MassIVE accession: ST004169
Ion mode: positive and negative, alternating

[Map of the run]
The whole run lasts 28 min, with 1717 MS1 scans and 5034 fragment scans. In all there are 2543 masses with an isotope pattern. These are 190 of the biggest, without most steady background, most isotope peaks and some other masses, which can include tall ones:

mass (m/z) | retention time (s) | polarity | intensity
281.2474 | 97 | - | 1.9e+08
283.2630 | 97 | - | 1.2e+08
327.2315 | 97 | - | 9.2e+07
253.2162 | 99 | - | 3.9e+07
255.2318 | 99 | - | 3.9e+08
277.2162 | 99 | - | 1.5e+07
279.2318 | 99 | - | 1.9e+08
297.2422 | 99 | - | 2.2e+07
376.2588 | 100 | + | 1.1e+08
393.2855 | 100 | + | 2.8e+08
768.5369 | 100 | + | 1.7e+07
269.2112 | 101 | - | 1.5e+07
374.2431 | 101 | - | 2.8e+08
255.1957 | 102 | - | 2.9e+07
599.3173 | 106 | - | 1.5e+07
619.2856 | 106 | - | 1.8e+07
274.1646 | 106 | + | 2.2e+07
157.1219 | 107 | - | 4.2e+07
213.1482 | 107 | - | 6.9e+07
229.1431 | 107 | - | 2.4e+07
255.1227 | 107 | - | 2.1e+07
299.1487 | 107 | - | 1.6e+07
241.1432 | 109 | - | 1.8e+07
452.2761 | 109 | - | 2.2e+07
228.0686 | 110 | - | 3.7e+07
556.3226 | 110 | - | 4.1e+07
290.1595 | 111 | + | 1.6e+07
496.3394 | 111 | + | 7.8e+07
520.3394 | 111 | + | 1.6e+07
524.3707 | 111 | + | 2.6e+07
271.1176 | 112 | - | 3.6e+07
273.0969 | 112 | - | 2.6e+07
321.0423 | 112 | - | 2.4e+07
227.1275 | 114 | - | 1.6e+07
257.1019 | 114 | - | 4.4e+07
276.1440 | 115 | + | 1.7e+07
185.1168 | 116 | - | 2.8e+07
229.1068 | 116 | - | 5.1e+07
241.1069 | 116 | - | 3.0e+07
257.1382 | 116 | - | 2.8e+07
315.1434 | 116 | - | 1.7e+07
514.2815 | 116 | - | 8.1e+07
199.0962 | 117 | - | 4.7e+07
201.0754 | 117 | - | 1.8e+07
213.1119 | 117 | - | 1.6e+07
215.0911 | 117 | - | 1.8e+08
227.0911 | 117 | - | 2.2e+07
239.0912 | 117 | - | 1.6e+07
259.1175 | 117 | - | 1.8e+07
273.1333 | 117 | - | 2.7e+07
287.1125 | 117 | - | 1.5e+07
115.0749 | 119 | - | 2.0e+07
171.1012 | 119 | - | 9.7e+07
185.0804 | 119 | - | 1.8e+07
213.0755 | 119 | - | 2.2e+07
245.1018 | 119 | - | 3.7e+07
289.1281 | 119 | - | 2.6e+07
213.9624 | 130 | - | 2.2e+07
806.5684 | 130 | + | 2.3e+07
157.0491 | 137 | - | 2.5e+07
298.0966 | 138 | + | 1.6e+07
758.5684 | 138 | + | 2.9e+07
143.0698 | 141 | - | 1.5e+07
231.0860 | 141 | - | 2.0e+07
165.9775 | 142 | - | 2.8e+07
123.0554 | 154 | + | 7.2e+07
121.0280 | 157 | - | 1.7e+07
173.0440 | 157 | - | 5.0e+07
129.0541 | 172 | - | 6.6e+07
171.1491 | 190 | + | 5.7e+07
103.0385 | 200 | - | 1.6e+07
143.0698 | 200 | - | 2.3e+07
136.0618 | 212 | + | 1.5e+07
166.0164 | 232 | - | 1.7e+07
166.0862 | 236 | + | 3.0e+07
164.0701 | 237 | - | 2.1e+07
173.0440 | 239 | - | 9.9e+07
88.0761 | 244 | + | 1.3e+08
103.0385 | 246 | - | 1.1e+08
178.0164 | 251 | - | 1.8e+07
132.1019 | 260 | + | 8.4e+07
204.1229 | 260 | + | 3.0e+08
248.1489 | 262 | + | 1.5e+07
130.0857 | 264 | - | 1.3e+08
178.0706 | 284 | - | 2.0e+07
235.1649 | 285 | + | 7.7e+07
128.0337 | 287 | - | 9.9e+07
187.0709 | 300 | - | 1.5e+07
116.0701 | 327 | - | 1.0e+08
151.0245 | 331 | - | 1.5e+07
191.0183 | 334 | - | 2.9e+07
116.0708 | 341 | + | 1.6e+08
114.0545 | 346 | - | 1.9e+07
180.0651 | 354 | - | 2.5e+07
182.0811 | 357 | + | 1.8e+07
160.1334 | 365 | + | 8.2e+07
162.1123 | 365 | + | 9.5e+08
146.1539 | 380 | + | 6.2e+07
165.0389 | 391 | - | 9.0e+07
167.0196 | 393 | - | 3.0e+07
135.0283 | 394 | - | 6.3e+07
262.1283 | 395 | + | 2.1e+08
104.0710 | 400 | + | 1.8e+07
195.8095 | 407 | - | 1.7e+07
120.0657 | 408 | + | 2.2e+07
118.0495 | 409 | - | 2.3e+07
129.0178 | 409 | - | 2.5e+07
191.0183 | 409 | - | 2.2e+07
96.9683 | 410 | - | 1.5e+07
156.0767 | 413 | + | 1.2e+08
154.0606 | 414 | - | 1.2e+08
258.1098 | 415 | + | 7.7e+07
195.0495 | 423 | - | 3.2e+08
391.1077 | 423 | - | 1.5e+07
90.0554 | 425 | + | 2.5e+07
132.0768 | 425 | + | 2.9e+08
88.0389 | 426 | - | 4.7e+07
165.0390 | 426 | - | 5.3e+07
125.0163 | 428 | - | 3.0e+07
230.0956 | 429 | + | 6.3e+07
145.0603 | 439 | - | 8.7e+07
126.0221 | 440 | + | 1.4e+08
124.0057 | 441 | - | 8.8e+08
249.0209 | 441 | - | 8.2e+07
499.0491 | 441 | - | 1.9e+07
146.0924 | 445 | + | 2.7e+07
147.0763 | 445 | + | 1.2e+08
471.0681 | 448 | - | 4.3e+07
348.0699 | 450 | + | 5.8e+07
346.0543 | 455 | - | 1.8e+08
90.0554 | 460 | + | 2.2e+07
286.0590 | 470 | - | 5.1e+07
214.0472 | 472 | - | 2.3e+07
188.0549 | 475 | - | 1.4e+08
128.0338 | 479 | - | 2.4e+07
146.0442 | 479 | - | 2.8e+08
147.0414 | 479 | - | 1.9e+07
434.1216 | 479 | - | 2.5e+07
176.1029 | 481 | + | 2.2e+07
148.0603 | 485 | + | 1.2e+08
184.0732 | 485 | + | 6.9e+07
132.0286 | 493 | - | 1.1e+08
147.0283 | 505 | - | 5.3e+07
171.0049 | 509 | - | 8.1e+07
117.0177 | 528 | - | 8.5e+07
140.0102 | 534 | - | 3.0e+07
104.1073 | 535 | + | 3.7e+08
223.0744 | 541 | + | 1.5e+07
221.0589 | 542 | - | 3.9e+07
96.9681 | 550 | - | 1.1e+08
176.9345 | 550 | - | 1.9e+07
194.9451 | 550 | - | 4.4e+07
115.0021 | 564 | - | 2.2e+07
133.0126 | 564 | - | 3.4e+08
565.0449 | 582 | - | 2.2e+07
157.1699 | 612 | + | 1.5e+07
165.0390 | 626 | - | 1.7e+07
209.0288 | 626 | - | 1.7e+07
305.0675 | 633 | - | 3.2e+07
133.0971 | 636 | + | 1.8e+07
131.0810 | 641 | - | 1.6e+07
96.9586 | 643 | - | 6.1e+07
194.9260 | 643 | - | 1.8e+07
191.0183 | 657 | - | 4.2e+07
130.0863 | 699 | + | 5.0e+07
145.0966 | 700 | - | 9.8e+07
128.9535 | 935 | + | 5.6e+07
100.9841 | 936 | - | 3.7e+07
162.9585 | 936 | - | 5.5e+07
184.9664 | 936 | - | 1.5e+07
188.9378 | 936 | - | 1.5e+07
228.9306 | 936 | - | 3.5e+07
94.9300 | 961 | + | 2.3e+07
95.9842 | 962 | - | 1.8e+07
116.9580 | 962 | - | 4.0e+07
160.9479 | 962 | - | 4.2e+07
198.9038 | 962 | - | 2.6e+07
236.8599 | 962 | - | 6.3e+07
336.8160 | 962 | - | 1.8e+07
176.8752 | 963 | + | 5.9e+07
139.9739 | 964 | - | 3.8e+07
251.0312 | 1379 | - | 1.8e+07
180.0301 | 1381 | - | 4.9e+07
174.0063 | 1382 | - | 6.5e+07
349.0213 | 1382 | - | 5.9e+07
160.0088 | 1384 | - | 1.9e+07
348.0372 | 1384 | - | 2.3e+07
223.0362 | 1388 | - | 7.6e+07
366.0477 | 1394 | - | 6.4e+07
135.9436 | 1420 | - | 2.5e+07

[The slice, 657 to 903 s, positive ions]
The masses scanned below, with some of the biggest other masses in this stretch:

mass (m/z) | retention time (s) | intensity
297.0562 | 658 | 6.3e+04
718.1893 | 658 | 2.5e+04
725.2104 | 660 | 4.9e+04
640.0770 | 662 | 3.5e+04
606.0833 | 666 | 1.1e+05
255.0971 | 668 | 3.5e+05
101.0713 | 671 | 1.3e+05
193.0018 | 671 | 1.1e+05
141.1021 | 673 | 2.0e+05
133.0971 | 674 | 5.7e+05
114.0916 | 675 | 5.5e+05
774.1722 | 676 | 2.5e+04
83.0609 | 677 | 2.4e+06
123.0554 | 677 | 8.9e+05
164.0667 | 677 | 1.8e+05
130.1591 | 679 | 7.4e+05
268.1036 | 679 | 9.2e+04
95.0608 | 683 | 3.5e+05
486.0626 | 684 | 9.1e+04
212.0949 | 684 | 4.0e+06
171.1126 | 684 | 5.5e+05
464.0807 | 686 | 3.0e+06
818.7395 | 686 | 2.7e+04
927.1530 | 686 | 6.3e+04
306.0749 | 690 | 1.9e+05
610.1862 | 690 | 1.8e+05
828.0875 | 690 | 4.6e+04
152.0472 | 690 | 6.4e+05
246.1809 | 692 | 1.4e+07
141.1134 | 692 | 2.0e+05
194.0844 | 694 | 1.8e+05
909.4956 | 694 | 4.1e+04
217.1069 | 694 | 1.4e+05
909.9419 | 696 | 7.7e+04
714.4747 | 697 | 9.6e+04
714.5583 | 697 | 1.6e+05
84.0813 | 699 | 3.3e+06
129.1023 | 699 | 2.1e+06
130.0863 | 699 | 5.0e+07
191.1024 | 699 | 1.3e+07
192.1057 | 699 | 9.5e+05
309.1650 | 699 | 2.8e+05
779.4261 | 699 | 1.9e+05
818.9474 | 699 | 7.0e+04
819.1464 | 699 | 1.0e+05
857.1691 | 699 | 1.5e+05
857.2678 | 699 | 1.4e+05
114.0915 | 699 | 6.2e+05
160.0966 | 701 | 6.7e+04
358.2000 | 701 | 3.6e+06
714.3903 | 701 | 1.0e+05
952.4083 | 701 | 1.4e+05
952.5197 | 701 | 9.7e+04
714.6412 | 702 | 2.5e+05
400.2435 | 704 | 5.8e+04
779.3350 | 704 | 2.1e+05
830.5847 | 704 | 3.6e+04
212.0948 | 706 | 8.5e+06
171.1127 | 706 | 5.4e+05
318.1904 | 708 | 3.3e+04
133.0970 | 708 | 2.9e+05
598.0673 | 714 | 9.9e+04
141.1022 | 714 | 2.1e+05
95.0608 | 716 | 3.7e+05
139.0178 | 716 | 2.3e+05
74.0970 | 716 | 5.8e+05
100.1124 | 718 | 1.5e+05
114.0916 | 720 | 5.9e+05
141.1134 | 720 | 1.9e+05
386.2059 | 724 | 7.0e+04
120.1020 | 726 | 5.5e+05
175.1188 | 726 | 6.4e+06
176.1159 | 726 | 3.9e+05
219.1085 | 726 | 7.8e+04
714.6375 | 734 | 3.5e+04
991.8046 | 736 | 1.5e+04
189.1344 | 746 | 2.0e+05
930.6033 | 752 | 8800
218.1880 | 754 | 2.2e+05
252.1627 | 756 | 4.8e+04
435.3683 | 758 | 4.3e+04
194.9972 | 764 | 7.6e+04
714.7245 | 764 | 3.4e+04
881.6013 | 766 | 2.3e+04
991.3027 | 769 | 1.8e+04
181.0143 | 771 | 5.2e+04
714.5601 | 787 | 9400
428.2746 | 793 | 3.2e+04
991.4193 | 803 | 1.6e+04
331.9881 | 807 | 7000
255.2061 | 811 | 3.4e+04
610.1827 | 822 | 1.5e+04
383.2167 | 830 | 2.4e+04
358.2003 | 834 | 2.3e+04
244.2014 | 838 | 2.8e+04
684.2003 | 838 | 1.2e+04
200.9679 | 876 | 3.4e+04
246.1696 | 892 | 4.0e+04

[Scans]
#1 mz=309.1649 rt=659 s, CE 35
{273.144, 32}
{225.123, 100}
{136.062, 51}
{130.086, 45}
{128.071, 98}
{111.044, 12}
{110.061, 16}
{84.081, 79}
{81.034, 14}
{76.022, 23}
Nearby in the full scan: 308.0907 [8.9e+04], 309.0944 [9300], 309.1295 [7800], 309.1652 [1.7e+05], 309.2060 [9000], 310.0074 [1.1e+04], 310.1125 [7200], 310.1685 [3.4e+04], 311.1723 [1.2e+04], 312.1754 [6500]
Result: Formula C12H24N2O7, ion [M+H]+. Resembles fructosyl-lysine (OC(C(=O)CNCCCCC(N)C(=O)O)C(O)C(O)CO) but not peak for peak; possibly an isomer. Belongs to Carboxylic acids and derivatives.
Peaks:
  273.144 = C12H21N2O5+ (loss of 2 H2O)
  225.123 = C11H17N2O3+
  130.086 = C6H12NO2+ (loss of C6H13NO5)
  128.071 = C6H10NO2+ (loss of C6H15NO5)
  111.044 = C6H7O2+
  110.061 = C6H8NO+
  84.081 = C5H10N+
  81.034 = C5H5O+

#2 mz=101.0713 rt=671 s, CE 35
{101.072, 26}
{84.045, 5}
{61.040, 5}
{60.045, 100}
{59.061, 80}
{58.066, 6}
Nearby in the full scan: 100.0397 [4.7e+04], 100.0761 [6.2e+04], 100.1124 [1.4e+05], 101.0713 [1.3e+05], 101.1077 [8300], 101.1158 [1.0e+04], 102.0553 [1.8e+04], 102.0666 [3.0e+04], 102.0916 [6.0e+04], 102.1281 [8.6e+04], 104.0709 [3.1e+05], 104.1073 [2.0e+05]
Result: Composition C4H9N2O+; not identified further. Estimated probability 1.00.
Peaks:
  101.072 = C4H9N2O+ (precursor)
  84.045 = C4H6NO+ (loss of NH3)
  60.045 = C2H6NO+ (loss of C2H3N)
  59.061 = C2H7N2+ (loss of C2H2O)
  58.066 = C3H8N+ (loss of HNCO)

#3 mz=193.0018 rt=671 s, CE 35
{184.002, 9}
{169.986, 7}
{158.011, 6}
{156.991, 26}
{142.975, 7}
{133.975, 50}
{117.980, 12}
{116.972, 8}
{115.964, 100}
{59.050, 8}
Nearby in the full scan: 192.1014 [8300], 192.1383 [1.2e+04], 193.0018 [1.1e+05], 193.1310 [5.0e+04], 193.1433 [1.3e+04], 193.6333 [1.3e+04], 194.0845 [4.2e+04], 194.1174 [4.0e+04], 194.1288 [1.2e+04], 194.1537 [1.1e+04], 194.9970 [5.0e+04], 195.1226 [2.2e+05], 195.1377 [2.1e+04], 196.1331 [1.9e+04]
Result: Reads as inorganic or metal-containing ion. Estimated probability 0.80.

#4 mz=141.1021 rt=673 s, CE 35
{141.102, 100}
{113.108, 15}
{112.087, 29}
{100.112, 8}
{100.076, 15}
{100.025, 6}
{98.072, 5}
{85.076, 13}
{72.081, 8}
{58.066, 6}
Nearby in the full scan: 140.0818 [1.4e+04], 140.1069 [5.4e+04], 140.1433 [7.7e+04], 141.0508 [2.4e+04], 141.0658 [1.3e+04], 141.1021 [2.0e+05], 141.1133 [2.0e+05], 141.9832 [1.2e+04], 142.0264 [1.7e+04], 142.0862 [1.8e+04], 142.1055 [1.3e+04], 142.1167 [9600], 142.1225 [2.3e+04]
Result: Composition C7H13N2O+; not identified further. Estimated probability 0.99. The spectrum may be mixed.
Peaks:
  141.102 = C7H13N2O+ (precursor)
  113.108 = C6H13N2+ (loss of CO)
  100.076 = C5H10NO+ (loss of C2H3N)
  85.076 = C4H9N2+ (loss of C3H4O)
  72.081 = C4H10N+ (loss of C3H3NO)
  58.066 = C3H8N+ (loss of C4H5NO)

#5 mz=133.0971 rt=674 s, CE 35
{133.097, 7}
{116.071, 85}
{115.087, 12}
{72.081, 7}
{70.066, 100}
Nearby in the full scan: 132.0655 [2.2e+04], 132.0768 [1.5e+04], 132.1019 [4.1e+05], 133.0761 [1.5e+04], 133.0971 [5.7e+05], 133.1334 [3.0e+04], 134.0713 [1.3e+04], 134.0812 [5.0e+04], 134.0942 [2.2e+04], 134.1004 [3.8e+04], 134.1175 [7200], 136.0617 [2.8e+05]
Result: C5H13N2O2+; most likely C5H12N2O2 as [M+H]+. No structure assigned. Estimated probability 0.99. Likely class: Carboxylic acids and derivatives.
Peaks:
  133.097 = C5H13N2O2+ (precursor)
  116.071 = C5H10NO2+ (loss of NH3)
  115.087 = C5H11N2O+ (loss of H2O)
  72.081 = C4H10N+ (loss of CH3NO2)
  70.066 = C4H8N+ (loss of CH5NO2)
Structure candidates for C5H12N2O2 [M+H]+, most likely first:
  Ornithine, NCCCC(N)C(=O)O (50%)
  other (50%)

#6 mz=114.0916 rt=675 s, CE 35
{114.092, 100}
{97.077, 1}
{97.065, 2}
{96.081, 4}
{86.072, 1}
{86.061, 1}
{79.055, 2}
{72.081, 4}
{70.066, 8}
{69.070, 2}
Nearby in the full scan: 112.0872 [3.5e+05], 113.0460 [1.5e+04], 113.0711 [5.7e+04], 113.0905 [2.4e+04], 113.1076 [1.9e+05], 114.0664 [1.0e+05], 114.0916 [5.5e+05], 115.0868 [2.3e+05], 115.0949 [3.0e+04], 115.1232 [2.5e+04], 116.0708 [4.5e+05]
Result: Composition C6H12NO+; not identified further. A better scan would help confirm this. Estimated probability 0.98.
Peaks:
  114.092 = C6H12NO+ (precursor)
  97.065 = C6H9O+ (loss of NH3)
  96.081 = C6H10N+ (loss of H2O)
  86.061 = C4H8NO+ (loss of C2H4)
  79.055 = C6H7+ (loss of H2O + NH3)
  72.081 = C4H10N+ (loss of C2H2O)
  70.066 = C4H8N+ (loss of C2H4O)
  69.070 = C5H9+ (loss of CH3NO)

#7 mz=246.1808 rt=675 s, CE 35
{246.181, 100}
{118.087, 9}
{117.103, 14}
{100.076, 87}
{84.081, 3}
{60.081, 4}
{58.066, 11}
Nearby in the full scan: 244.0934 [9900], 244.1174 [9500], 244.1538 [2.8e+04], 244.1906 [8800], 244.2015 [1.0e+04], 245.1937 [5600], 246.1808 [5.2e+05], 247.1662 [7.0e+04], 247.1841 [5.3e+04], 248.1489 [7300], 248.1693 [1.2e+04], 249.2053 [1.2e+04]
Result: C11H24N3O3+; most likely C11H24N3O3 as [M]+. No structure assigned. Estimated probability 0.71. Likely class: Carboxylic acids and derivatives.
Peaks:
  246.181 = C11H24N3O3+ (precursor)
  118.087 = C5H12NO2+ (loss of C6H12N2O)
  117.103 = C5H13N2O+ (loss of C6H11NO2)
  100.076 = C5H10NO+ (loss of C6H14N2O2)
  60.081 = C3H10N+ (loss of C8H14N2O3)
  58.066 = C3H8N+ (loss of C8H16N2O3)
Structure candidates for C11H24N3O3 [M]+, most likely first:
  C[N+](C)(C)CC(=O)NCCCCC(N)C(=O)O (22%)
  C[N+](C)(C)CC(=O)NC(CCCCN)C(=O)O (in silico) (12%)
  other (66%)

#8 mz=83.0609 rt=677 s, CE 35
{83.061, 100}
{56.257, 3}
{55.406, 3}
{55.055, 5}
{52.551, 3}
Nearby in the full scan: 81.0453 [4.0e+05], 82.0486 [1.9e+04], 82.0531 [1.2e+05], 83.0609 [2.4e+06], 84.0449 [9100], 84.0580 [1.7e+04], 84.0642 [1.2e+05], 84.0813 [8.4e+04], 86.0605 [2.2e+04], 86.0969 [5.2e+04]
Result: Best ion formula, uncertain: C4H7N2+. Another ion of the same compound would help confirm this.

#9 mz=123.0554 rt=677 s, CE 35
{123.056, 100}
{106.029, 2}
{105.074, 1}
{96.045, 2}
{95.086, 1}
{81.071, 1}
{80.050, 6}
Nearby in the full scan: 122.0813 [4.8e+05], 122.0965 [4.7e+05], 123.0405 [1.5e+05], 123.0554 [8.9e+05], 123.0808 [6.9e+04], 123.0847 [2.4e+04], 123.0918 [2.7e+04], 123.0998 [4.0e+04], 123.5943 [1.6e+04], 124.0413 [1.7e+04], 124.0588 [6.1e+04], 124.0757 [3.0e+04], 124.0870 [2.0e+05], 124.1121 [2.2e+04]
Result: [M+H]+ of C6H6N2O; a weak lead is Nicotinamide, NC(=O)c1cccnc1 or something close to it. Estimated probability 0.61. Likely class: Pyridines and derivatives.
Peaks:
  123.056 = C6H7N2O+ (precursor)
  106.029 = C6H4NO+ (loss of NH3)
  96.045 = C5H6NO+ (loss of HCN)
  80.050 = C5H6N+ (loss of HNCO)
Structure candidates for C6H6N2O [M+H]+, most likely first:
  Nicotinamide, NC(=O)c1cccnc1 (44%)
  Isonicotinamide, NC(=O)c1ccncc1 (5%)
  other (51%)

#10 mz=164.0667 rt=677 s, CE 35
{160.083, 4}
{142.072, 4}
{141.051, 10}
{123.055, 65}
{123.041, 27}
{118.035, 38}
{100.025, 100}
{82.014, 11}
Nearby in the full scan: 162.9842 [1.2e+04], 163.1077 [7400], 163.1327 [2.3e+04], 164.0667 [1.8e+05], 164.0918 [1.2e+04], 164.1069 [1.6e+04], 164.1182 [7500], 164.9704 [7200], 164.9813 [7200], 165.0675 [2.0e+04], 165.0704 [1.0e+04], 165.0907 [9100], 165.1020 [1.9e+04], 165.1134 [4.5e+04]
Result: Reads as magnesium adduct ion (MgC6H10N3O+). Estimated probability 0.56.

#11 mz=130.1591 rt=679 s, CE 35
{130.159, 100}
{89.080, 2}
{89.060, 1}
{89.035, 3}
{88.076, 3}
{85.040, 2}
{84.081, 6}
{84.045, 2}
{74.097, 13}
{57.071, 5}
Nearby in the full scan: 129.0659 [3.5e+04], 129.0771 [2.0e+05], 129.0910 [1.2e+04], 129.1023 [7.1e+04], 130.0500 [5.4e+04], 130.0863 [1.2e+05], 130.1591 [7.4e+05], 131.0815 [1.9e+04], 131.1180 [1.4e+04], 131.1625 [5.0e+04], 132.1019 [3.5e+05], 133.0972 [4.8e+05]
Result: Composition C8H20N+; not identified further.

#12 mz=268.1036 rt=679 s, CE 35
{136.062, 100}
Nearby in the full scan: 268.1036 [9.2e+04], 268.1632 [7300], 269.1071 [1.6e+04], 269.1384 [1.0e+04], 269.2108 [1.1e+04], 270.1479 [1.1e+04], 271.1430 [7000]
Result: Composition C10H14N5O4+; not identified further. Estimated probability 0.96.
Peaks:
  136.062 = C5H6N5+ (loss of C5H8O4)
Structure candidates for C10H13N5O4 [M+H]+, most likely first:
  Adenosine, Nc1ncnc2c1ncn2C1OC(CO)C(O)C1O (16%)
  2-(hydroxymethyl)-5-(2-imino-1H-purin-9-yl)oxolane-3,4-diol, N=c1nc2c(c[nH]1)ncn2C1OC(CO)C(O)C1O (4%)
  other (80%)

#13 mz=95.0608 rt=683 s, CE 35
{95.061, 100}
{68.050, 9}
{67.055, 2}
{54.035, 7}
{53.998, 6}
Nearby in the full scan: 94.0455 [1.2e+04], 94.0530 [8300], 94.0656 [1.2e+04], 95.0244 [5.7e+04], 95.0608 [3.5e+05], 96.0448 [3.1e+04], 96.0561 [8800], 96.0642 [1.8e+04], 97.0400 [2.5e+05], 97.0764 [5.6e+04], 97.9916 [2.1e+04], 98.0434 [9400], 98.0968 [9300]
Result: Composition C5H7N2+; not identified further. Estimated probability 1.00.
Peaks:
  95.061 = C5H7N2+ (precursor)
  68.050 = C4H6N+ (loss of HCN)
  54.035 = C3H4N+ (loss of C2H3N)

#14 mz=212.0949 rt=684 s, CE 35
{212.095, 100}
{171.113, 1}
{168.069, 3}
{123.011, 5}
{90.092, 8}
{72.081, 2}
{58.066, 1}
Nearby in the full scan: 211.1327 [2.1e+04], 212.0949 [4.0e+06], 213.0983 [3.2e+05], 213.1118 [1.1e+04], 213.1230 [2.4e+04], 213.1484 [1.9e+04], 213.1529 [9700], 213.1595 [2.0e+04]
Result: Composition C7H18NO4S+; not identified further. Estimated probability 1.00. Likely class: Organic sulfonic acids and derivatives.
Peaks:
  212.095 = C7H18NO4S+ (precursor)
  168.069 = C5H14NO3S+ (loss of C2H4O)
  123.011 = C3H7O3S+ (loss of C4H11NO)
  90.092 = C4H12NO+ (loss of C3H6O3S)
  72.081 = C4H10N+ (loss of C3H8O4S)
  58.066 = C3H8N+ (loss of C4H10O4S)

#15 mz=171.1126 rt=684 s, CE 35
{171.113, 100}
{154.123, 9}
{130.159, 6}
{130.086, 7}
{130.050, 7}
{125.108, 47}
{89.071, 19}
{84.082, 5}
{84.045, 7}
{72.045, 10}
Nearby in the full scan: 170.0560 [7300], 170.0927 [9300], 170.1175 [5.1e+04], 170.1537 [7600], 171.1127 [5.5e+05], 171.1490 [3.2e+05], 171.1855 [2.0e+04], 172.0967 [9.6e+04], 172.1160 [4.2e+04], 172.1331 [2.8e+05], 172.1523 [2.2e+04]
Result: Composition C8H15N2O2+; not identified further. Estimated probability 0.99.
Peaks:
  171.113 = C8H15N2O2+ (precursor)
  130.086 = C6H12NO2+ (loss of C2H3N)
  125.108 = C7H13N2+ (loss of CH2O2)
  89.071 = C3H9N2O+ (loss of C5H6O)
  84.082 = C5H10N+ (loss of C3H5NO2)
  84.045 = C4H6NO+ (loss of C4H9NO)
  72.045 = C3H6NO+ (loss of C5H9NO)
Structure candidates for C8H14N2O2 [M+H]+, most likely first:
  2-methyl-5-propan-2-yl-2,5-dihydropyrazine-3,6-diol, CC1N=C(O)C(C(C)C)N=C1O (10%)
  1,5-diazecane-2,6-dione, O=C1CCCCNC(=O)CCN1 (5%)
  other (85%)

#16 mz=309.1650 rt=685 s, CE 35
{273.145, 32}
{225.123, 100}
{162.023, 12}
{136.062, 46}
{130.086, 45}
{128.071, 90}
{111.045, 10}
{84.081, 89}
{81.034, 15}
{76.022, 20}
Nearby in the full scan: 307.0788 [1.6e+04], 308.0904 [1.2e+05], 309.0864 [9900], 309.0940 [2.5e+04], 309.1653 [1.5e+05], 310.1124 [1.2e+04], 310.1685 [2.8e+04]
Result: Formula C12H24N2O7, ion [M+H]+. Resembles fructosyl-lysine (NC(CCCCNCC(=O)C(O)C(O)C(O)CO)C(=O)O) but not peak for peak; possibly an isomer. (Organic acids and derivatives / Carboxylic acids and derivatives).
Peaks:
  273.145 = C12H21N2O5+ (loss of 2 H2O)
  225.123 = C11H17N2O3+
  130.086 = C6H12NO2+ (loss of C6H13NO5)
  128.071 = C6H10NO2+ (loss of C6H15NO5)
  111.045 = C6H7O2+
  84.081 = C5H10N+
  81.034 = C5H5O+

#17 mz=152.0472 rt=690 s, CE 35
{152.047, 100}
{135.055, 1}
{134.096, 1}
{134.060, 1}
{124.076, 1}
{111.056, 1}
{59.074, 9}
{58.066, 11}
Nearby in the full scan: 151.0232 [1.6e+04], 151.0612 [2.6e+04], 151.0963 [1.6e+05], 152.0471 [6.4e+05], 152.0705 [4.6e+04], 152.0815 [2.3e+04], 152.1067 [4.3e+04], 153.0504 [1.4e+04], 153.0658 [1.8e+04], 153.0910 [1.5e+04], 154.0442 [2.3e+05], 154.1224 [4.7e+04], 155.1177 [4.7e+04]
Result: Tentatively Caprolactam, OC1=NCCCCC1 (C6H11NO, [M+K]+). Another ion of the same compound would help confirm this. Estimated probability 0.63.
Peaks:
  152.047 = C6H11KNO+ (precursor)
  58.066 = C3H8N+ (loss of C3H3KO)

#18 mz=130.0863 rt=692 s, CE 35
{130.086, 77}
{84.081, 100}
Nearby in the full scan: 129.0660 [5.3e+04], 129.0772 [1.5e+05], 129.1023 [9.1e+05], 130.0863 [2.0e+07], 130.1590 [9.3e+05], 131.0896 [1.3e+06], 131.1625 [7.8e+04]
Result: C6H12NO2+; most likely C6H11NO2 as [M+H]+. No structure assigned. Estimated probability 0.72.
Peaks:
  130.086 = C6H12NO2+ (precursor)
  84.081 = C5H10N+ (loss of CH2O2)
Structure candidates for C6H11NO2 [M+H]+, most likely first:
  Pipecolic acid, O=C(O)C1CCCCN1 (10%)
  other (90%)

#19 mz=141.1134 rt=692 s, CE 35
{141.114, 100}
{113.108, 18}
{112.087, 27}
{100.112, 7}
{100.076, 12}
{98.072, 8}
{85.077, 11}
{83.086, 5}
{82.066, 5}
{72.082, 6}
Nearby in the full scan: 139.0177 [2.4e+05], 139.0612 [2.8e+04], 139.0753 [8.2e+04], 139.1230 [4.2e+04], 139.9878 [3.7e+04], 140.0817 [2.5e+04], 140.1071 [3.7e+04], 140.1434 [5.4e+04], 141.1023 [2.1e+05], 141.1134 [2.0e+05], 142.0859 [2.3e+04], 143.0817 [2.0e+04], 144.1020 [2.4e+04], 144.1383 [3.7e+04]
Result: C6H13N4+; most likely C6H12N4 as [M+H]+. No structure assigned. Estimated probability 0.94.
Peaks:
  141.114 = C6H13N4+ (precursor)
  112.087 = C5H10N3+ (loss of CH3N)
  98.072 = C4H8N3+ (loss of C2H5N)
  85.077 = C4H9N2+ (loss of C2H4N2)
  82.066 = C5H8N+ (loss of CH5N3)
  72.082 = C4H10N+ (loss of C2H3N3)

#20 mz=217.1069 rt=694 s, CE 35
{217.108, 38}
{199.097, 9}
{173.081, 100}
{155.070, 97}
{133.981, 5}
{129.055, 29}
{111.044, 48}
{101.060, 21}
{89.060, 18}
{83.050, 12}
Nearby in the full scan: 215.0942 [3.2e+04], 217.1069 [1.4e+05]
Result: Tentatively Lactone G (AA-DEG), O=C1CCCCC(=O)OCCOCCO1 (C10H16O5, [M+H]+). A better scan would help confirm this. Estimated probability 0.58.
Peaks:
  217.108 = C10H17O5+ (precursor)
  199.097 = C10H15O4+ (loss of H2O)
  173.081 = C8H13O4+ (loss of C2H4O)
  155.070 = C8H11O3+ (loss of C2H6O2)
  129.055 = C6H9O3+ (loss of C4H8O2)
  111.044 = C6H7O2+ (loss of C4H10O3)
  101.060 = C5H9O2+ (loss of C5H8O3)
  89.060 = C4H9O2+ (loss of C6H8O3)
  83.050 = C5H7O+ (loss of C5H10O4)
Structure candidates for C10H16O5 [M+H]+, most likely first:
  Lactone G (AA-DEG), O=C1CCCCC(=O)OCCOCCO1 (58%)
  other (42%)

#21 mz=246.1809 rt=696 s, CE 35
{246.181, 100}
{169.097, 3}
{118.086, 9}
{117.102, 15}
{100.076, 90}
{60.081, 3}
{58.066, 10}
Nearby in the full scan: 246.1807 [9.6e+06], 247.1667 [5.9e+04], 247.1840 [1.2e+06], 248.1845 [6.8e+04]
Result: C11H24N3O3+; most likely C11H24N3O3 as [M]+. No structure assigned. Estimated probability 0.71. Likely class: Carboxylic acids and derivatives.
Peaks:
  246.181 = C11H24N3O3+ (precursor)
  118.086 = C5H12NO2+ (loss of C6H12N2O)
  117.102 = C5H13N2O+ (loss of C6H11NO2)
  100.076 = C5H10NO+ (loss of C6H14N2O2)
  58.066 = C3H8N+ (loss of C8H16N2O3)
Structure candidates for C11H24N3O3 [M]+, most likely first:
  C[N+](C)(C)CC(=O)NCCCCC(N)C(=O)O (22%)
  C[N+](C)(C)CC(=O)NC(CCCCN)C(=O)O (in silico) (12%)
  other (66%)

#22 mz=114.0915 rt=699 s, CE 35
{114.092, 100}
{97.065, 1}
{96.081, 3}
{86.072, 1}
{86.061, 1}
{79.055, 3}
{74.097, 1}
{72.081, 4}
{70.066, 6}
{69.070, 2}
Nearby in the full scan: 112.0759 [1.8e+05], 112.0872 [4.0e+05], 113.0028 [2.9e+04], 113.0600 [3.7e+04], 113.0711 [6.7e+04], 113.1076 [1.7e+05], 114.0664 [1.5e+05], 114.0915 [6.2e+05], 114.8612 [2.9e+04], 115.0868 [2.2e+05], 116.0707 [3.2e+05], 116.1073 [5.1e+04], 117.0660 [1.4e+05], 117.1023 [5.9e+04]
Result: Composition C6H12NO+; not identified further. Estimated probability 0.99.
Peaks:
  114.092 = C6H12NO+ (precursor)
  97.065 = C6H9O+ (loss of NH3)
  96.081 = C6H10N+ (loss of H2O)
  86.061 = C4H8NO+ (loss of C2H4)
  79.055 = C6H7+ (loss of H2O + NH3)
  72.081 = C4H10N+ (loss of C2H2O)
  70.066 = C4H8N+ (loss of C2H4O)
  69.070 = C5H9+ (loss of CH3NO)

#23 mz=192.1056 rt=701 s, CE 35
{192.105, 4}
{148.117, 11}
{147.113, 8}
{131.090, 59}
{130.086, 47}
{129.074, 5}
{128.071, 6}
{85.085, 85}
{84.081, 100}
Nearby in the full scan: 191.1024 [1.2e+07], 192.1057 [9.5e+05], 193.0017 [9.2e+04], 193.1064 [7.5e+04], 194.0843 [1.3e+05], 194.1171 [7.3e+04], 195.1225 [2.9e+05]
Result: Neutral losses: CO2 to 148.117. Small ions: 84.081 C5H10N+. Possible markers: 84.081 (lysine or pipecolate immonium). Formula: undetermined. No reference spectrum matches.

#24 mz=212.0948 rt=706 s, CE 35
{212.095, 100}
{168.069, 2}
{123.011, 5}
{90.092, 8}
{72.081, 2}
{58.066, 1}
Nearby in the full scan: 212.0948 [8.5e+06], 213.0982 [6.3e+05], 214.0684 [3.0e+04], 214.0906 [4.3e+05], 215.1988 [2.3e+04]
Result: Composition C7H18NO4S+; not identified further. Estimated probability 1.00. Likely class: Organic sulfonic acids and derivatives.
Peaks:
  212.095 = C7H18NO4S+ (precursor)
  168.069 = C5H14NO3S+ (loss of C2H4O)
  123.011 = C3H7O3S+ (loss of C4H11NO)
  90.092 = C4H12NO+ (loss of C3H6O3S)
  72.081 = C4H10N+ (loss of C3H8O4S)
  58.066 = C3H8N+ (loss of C4H10O4S)

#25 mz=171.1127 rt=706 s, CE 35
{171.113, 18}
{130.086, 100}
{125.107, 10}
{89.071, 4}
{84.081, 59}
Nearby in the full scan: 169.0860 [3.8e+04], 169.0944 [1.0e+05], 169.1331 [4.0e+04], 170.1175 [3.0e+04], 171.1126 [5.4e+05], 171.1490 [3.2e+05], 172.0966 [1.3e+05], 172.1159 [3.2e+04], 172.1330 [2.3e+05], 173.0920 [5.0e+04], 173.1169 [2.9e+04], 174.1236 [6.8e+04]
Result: Best ion formula, uncertain: C8H15N2O2+. Estimated probability 0.86. Likely class: Carboxylic acids and derivatives.
Peaks:
  171.113 = C8H15N2O2+ (precursor)
  130.086 = C6H12NO2+ (loss of C2H3N)
  125.107 = C7H13N2+ (loss of CH2O2)
  84.081 = C5H10N+ (loss of C3H5NO2)

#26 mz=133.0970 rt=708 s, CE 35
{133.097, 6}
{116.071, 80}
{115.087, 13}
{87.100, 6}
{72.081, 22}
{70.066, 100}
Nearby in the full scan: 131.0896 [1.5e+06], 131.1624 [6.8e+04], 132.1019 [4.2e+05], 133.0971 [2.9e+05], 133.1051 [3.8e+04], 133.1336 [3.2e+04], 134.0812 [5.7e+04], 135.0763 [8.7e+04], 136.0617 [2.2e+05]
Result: C5H13N2O2+; most likely C5H12N2O2 as [M+H]+. No structure assigned. Estimated probability 0.98. Likely class: Carboxylic acids and derivatives.
Peaks:
  133.097 = C5H13N2O2+ (precursor)
  116.071 = C5H10NO2+ (loss of NH3)
  115.087 = C5H11N2O+ (loss of H2O)
  72.081 = C4H10N+ (loss of CH3NO2)
  70.066 = C4H8N+ (loss of CH5NO2)
Structure candidates for C5H12N2O2 [M+H]+, most likely first:
  Ornithine, NCCCC(N)C(=O)O (41%)
  other (59%)

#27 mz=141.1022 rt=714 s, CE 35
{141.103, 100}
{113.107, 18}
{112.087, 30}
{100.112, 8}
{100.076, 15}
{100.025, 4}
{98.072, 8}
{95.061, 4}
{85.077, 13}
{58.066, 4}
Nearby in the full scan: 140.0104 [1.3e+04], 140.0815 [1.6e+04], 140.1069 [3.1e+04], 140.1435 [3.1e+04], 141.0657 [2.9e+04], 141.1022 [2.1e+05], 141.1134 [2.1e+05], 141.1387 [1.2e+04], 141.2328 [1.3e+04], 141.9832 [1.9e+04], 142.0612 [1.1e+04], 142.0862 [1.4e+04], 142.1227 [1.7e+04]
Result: Composition C7H13N2O+; not identified further. Estimated probability 0.99. The spectrum may be mixed.
Peaks:
  141.103 = C7H13N2O+ (precursor)
  113.107 = C6H13N2+ (loss of CO)
  100.076 = C5H10NO+ (loss of C2H3N)
  95.061 = C5H7N2+ (loss of C2H6O)
  85.077 = C4H9N2+ (loss of C3H4O)
  58.066 = C3H8N+ (loss of C4H5NO)

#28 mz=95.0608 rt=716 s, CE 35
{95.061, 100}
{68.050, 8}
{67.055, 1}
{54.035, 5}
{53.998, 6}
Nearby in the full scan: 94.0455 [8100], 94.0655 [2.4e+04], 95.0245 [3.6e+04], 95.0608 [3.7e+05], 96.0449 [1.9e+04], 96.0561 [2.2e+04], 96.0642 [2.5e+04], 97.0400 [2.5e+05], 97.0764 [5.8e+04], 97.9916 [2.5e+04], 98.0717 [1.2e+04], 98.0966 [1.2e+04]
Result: Composition C5H7N2+; not identified further. Estimated probability 1.00.
Peaks:
  95.061 = C5H7N2+ (precursor)
  68.050 = C4H6N+ (loss of HCN)
  54.035 = C3H4N+ (loss of C2H3N)

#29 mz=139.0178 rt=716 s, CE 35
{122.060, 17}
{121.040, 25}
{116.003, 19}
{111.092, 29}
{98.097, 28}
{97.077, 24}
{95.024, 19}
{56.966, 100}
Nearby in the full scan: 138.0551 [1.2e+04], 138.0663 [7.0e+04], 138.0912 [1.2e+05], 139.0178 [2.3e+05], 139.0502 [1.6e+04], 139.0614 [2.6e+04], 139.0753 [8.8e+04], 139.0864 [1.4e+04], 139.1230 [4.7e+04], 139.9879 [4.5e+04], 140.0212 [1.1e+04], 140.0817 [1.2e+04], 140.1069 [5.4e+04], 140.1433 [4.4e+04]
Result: Reads as calcium adduct ion (CaC4H7N2O+). A better scan would help confirm this. Estimated probability 0.90.

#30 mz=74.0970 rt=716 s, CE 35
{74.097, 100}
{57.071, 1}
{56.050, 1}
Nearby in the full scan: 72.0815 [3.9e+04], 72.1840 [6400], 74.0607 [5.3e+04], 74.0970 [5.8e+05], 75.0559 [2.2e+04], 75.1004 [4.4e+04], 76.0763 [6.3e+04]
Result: Best ion formula, uncertain: C4H12N+. Estimated probability 0.86. Likely class: Organonitrogen compounds.
Peaks:
  74.097 = C4H12N+ (precursor)
  57.071 = C4H9+ (loss of NH3)

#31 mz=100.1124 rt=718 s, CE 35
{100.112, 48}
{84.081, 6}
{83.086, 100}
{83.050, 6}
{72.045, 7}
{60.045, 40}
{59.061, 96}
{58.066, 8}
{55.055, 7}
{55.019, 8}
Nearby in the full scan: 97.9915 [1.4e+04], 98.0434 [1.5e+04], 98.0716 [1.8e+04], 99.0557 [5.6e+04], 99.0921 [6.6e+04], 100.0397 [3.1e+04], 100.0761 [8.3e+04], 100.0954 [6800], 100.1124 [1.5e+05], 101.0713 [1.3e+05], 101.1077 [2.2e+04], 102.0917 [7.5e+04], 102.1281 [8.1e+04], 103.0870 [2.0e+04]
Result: Composition C6H14N+; not identified further.

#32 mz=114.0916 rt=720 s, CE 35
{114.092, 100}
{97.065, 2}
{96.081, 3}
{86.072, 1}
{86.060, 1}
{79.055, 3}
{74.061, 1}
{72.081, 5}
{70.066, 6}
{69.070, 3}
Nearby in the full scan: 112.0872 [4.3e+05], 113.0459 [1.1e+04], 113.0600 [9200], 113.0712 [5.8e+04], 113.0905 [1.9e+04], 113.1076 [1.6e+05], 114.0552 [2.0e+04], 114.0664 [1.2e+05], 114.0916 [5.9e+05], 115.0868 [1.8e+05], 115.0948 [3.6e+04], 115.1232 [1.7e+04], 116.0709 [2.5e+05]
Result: Composition C6H12NO+; not identified further. Estimated probability 1.00.
Peaks:
  114.092 = C6H12NO+ (precursor)
  97.065 = C6H9O+ (loss of NH3)
  96.081 = C6H10N+ (loss of H2O)
  86.060 = C4H8NO+ (loss of C2H4)
  79.055 = C6H7+ (loss of H2O + NH3)
  74.061 = C3H8NO+ (loss of C3H4)
  72.081 = C4H10N+ (loss of C2H2O)
  70.066 = C4H8N+ (loss of C2H4O)
  69.070 = C5H9+ (loss of CH3NO)

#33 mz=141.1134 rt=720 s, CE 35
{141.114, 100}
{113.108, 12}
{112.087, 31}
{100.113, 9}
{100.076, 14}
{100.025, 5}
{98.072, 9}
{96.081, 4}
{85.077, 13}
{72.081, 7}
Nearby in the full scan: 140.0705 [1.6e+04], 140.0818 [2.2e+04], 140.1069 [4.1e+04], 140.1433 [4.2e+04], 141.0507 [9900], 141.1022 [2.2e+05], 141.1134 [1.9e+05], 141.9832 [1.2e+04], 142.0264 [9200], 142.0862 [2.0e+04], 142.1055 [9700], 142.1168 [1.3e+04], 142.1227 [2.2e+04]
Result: C6H13N4+; most likely C6H12N4 as [M+H]+. No structure assigned. Estimated probability 0.94.
Peaks:
  141.114 = C6H13N4+ (precursor)
  112.087 = C5H10N3+ (loss of CH3N)
  98.072 = C4H8N3+ (loss of C2H5N)
  85.077 = C4H9N2+ (loss of C2H4N2)
  72.081 = C4H10N+ (loss of C2H3N3)

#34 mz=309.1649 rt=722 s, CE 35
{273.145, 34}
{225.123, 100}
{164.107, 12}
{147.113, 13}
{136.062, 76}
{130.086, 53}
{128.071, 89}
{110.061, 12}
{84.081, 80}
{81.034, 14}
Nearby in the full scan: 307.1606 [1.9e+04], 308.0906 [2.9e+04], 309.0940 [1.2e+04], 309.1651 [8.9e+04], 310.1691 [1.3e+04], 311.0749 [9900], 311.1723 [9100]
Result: C12H24N2O7, [M+H]+: fructosyl-lysine or an isomer (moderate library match). NC(CCCCNCC(=O)C(O)C(O)C(O)CO)C(=O)O. Belongs to Organic acids and derivatives > Carboxylic acids and derivatives.
Peaks:
  273.145 = C12H21N2O5+ (loss of 2 H2O)
  225.123 = C11H17N2O3+
  164.107 = C10H14NO+
  147.113 = C6H15N2O2+ (loss of C6H10O5)
  130.086 = C6H12NO2+ (loss of C6H13NO5)
  128.071 = C6H10NO2+ (loss of C6H15NO5)
  110.061 = C6H8NO+
  84.081 = C5H10N+
  81.034 = C5H5O+

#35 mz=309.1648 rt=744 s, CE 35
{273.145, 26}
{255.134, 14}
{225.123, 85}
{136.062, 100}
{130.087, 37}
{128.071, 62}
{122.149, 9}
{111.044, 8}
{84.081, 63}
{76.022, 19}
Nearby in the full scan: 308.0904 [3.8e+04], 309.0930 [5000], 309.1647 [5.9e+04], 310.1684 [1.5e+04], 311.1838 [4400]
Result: [M+H]+ of C12H24N2O7; a weak lead is fructosyl-lysine, NC(CCCCNCC(=O)C(O)C(O)C(O)CO)C(=O)O or something close to it. Estimated probability 0.69. Likely class: Carboxylic acids and derivatives.
Peaks:
  273.145 = C12H21N2O5+ (loss of 2 H2O)
  255.134 = C12H19N2O4+ (loss of 3 H2O)
  225.123 = C11H17N2O3+
  136.062 = C4H10NO4+ (loss of C8H15NO3)
  130.087 = C6H12NO2+ (loss of C6H13NO5)
  128.071 = C6H10NO2+ (loss of C6H15NO5)
  111.044 = C6H7O2+
  84.081 = C5H10N+
Structure candidates for C12H24N2O7 [M+H]+, most likely first:
  fructosyl-lysine, NC(CCCCNCC(=O)C(O)C(O)C(O)CO)C(=O)O (43%)
  other (57%)

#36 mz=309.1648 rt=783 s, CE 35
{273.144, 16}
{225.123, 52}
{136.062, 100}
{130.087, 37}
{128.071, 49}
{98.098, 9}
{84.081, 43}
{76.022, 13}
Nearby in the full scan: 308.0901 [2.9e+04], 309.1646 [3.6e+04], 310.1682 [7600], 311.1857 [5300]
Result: [M+H]+ of C12H24N2O7; a weak lead is fructosyl-lysine, NC(CCCCNCC(=O)C(O)C(O)C(O)CO)C(=O)O or something close to it. Estimated probability 0.70. Likely class: Carboxylic acids and derivatives.
Peaks:
  273.144 = C12H21N2O5+ (loss of 2 H2O)
  225.123 = C11H17N2O3+
  136.062 = C4H10NO4+ (loss of C8H15NO3)
  130.087 = C6H12NO2+ (loss of C6H13NO5)
  128.071 = C6H10NO2+ (loss of C6H15NO5)
  98.098 = C6H12N+
  84.081 = C5H10N+
Structure candidates for C12H24N2O7 [M+H]+, most likely first:
  fructosyl-lysine, NC(CCCCNCC(=O)C(O)C(O)C(O)CO)C(=O)O (32%)
  other (68%)

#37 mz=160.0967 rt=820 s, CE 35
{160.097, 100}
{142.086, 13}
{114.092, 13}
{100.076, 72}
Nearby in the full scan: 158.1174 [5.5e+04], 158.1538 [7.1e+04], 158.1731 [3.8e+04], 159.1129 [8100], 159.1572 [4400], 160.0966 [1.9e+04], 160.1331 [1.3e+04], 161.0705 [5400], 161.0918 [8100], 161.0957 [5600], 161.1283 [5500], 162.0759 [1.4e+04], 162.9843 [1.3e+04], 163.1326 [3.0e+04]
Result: C7H14NO3+; most likely C7H13NO3 as [M+H]+. No structure assigned. Estimated probability 0.85.
Peaks:
  160.097 = C7H14NO3+ (precursor)
  142.086 = C7H12NO2+ (loss of H2O)
  114.092 = C6H12NO+ (loss of CH2O2)
  100.076 = C5H10NO+ (loss of C2H4O2)
Structure candidates for C7H13NO3 [M+H]+, most likely first:
  C2:0 N-Acyl 5-aminovaleric acid, CC(=O)NCCCCC(=O)O (32%)
  COC(=O)C1CC(O)CCN1 (5%)
  methyl 5-hydroxypiperidine-2-carboxylate, COC(=O)C1CCC(O)CN1 (3%)
  other (60%)

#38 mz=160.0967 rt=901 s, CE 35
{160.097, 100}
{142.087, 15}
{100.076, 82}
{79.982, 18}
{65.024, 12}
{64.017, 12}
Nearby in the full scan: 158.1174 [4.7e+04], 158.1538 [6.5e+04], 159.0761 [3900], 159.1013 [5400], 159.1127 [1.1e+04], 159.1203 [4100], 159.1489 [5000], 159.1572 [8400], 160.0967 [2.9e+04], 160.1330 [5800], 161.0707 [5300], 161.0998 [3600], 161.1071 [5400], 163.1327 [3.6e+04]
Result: C7H14NO3+; most likely C7H13NO3 as [M+H]+. No structure assigned. Estimated probability 0.77.
Peaks:
  160.097 = C7H14NO3+ (precursor)
  142.087 = C7H12NO2+ (loss of H2O)
  100.076 = C5H10NO+ (loss of C2H4O2)
  65.024 = CH5O3+ (loss of C6H9N)
  64.017 = C4H2N+
Structure candidates for C7H13NO3 [M+H]+, most likely first:
  C2:0 N-Acyl 5-aminovaleric acid, CC(=O)NCCCCC(=O)O (32%)
  methyl 5-hydroxypiperidine-2-carboxylate, COC(=O)C1CCC(O)CN1 (7%)
  other (61%)

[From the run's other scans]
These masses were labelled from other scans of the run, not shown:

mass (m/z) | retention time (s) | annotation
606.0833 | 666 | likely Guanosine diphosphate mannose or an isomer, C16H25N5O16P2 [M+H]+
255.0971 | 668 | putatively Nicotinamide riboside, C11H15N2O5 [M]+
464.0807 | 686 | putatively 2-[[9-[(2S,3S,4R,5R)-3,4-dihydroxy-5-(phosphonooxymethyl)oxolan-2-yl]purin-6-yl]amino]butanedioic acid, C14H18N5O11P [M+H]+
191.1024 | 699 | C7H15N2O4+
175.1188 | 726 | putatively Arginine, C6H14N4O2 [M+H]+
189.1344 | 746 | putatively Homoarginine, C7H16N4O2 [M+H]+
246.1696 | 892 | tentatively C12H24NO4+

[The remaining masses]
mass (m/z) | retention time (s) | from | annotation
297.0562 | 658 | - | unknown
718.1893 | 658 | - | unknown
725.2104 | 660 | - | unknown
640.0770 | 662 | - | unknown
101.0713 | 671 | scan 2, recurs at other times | C4H9N2O+ (perhaps background, or a peak's tail)
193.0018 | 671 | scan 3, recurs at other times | probably an inorganic or metal-containing ion (perhaps background, or a peak's tail)
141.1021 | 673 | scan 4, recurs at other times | C7H13N2O+ (the spectrum may be mixed) (perhaps background, or a peak's tail)
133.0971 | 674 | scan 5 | probably C5H12N2O2 [M+H]+
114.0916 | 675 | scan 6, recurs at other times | probably C6H12NO+ (perhaps background, or a peak's tail)
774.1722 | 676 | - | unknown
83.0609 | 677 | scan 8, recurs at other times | tentatively C4H7N2+ (perhaps background, or a peak's tail)
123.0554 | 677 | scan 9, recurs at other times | tentatively Nicotinamide or an isomer, C6H6N2O [M+H]+ (perhaps background, or a peak's tail)
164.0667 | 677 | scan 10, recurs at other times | probably a magnesium adduct ion (perhaps background, or a peak's tail)
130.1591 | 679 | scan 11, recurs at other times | probably C8H20N+ (perhaps background, or a peak's tail)
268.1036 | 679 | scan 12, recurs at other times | C10H14N5O4+ (perhaps background, or a peak's tail)
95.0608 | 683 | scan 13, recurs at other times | C5H7N2+ (perhaps background, or a peak's tail)
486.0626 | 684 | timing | probably [M+Na]+ of the molecule that gives 464.0807 (C14H18N5O11P)
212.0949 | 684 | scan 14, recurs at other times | C7H18NO4S+ (perhaps background, or a peak's tail)
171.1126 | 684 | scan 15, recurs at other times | C8H15N2O2+ (perhaps background, or a peak's tail)
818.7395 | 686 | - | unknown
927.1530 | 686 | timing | probably [2M+H]+ of the molecule that gives 464.0807 (C14H18N5O11P)
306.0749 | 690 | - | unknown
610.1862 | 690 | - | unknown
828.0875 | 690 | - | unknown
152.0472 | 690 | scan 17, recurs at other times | tentatively Caprolactam, C6H11NO [M+K]+, usually a lab contaminant (perhaps background, or a peak's tail)
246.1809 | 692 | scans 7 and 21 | probably C11H24N3O3 [M]+
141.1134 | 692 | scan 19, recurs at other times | probably C6H12N4 [M+H]+ (perhaps background, or a peak's tail)
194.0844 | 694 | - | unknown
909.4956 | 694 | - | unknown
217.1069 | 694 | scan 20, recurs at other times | tentatively Lactone G (AA-DEG), C10H16O5 [M+H]+, usually a lab contaminant (perhaps background, or a peak's tail)
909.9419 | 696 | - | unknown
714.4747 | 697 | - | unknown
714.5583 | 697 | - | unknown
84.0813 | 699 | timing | probably an in-source fragment of the molecule that gives 130.0863 (C6H11NO2)
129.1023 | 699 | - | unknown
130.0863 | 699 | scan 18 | probably C6H11NO2 [M+H]+
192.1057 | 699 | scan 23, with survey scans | probably an isotope peak of 191.1024
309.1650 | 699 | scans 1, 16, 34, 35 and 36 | tentatively fructosyl-lysine or an isomer, C12H24N2O7 [M+H]+
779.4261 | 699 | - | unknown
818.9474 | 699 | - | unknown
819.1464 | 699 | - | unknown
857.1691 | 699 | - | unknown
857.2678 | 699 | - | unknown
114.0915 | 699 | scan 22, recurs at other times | C6H12NO+ (perhaps background, or a peak's tail)
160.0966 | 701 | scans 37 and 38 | probably C7H13NO3 [M+H]+
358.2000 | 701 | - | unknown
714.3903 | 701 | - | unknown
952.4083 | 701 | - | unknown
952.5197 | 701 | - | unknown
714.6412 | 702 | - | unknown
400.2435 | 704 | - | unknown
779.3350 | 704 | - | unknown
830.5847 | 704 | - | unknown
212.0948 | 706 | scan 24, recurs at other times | C7H18NO4S+ (perhaps background, or a peak's tail)
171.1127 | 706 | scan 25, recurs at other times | tentatively C8H15N2O2+ (perhaps background, or a peak's tail)
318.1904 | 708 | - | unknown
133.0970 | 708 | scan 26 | probably C5H12N2O2 [M+H]+
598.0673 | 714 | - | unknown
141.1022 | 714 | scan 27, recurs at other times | C7H13N2O+ (the spectrum may be mixed) (perhaps background, or a peak's tail)
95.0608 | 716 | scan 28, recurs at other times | C5H7N2+ (perhaps background, or a peak's tail)
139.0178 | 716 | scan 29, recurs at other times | probably a calcium adduct ion (perhaps background, or a peak's tail)
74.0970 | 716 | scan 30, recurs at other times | tentatively C4H12N+ (perhaps background, or a peak's tail)
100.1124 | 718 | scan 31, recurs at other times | probably C6H14N+ (perhaps background, or a peak's tail)
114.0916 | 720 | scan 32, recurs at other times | C6H12NO+ (perhaps background, or a peak's tail)
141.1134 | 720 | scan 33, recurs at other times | probably C6H12N4 [M+H]+ (perhaps background, or a peak's tail)
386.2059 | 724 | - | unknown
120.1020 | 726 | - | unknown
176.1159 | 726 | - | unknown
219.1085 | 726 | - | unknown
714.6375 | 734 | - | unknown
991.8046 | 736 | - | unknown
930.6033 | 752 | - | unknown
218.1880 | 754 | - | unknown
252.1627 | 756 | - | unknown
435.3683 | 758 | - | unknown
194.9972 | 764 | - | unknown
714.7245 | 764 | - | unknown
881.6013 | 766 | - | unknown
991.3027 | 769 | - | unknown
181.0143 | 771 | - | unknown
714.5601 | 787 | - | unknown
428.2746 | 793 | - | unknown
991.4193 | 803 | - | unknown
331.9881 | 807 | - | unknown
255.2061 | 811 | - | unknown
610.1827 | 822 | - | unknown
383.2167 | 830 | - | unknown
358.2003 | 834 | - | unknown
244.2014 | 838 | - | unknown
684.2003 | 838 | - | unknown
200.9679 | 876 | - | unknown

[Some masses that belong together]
- At 686 s, 3 masses probably come from one molecule, putatively 2-[[9-[(2S,3S,4R,5R)-3,4-dihydroxy-5-(phosphonooxymethyl)oxolan-2-yl]purin-6-yl]amino]butanedioic acid (C14H18N5O11P): 464.0807 [M+H]+, 486.0626 [M+Na]+ and 927.1530 [2M+H]+.
- At 699 s, 2 masses probably come from one molecule, C6H11NO2: 130.0863 [M+H]+ and 84.0813 fragment.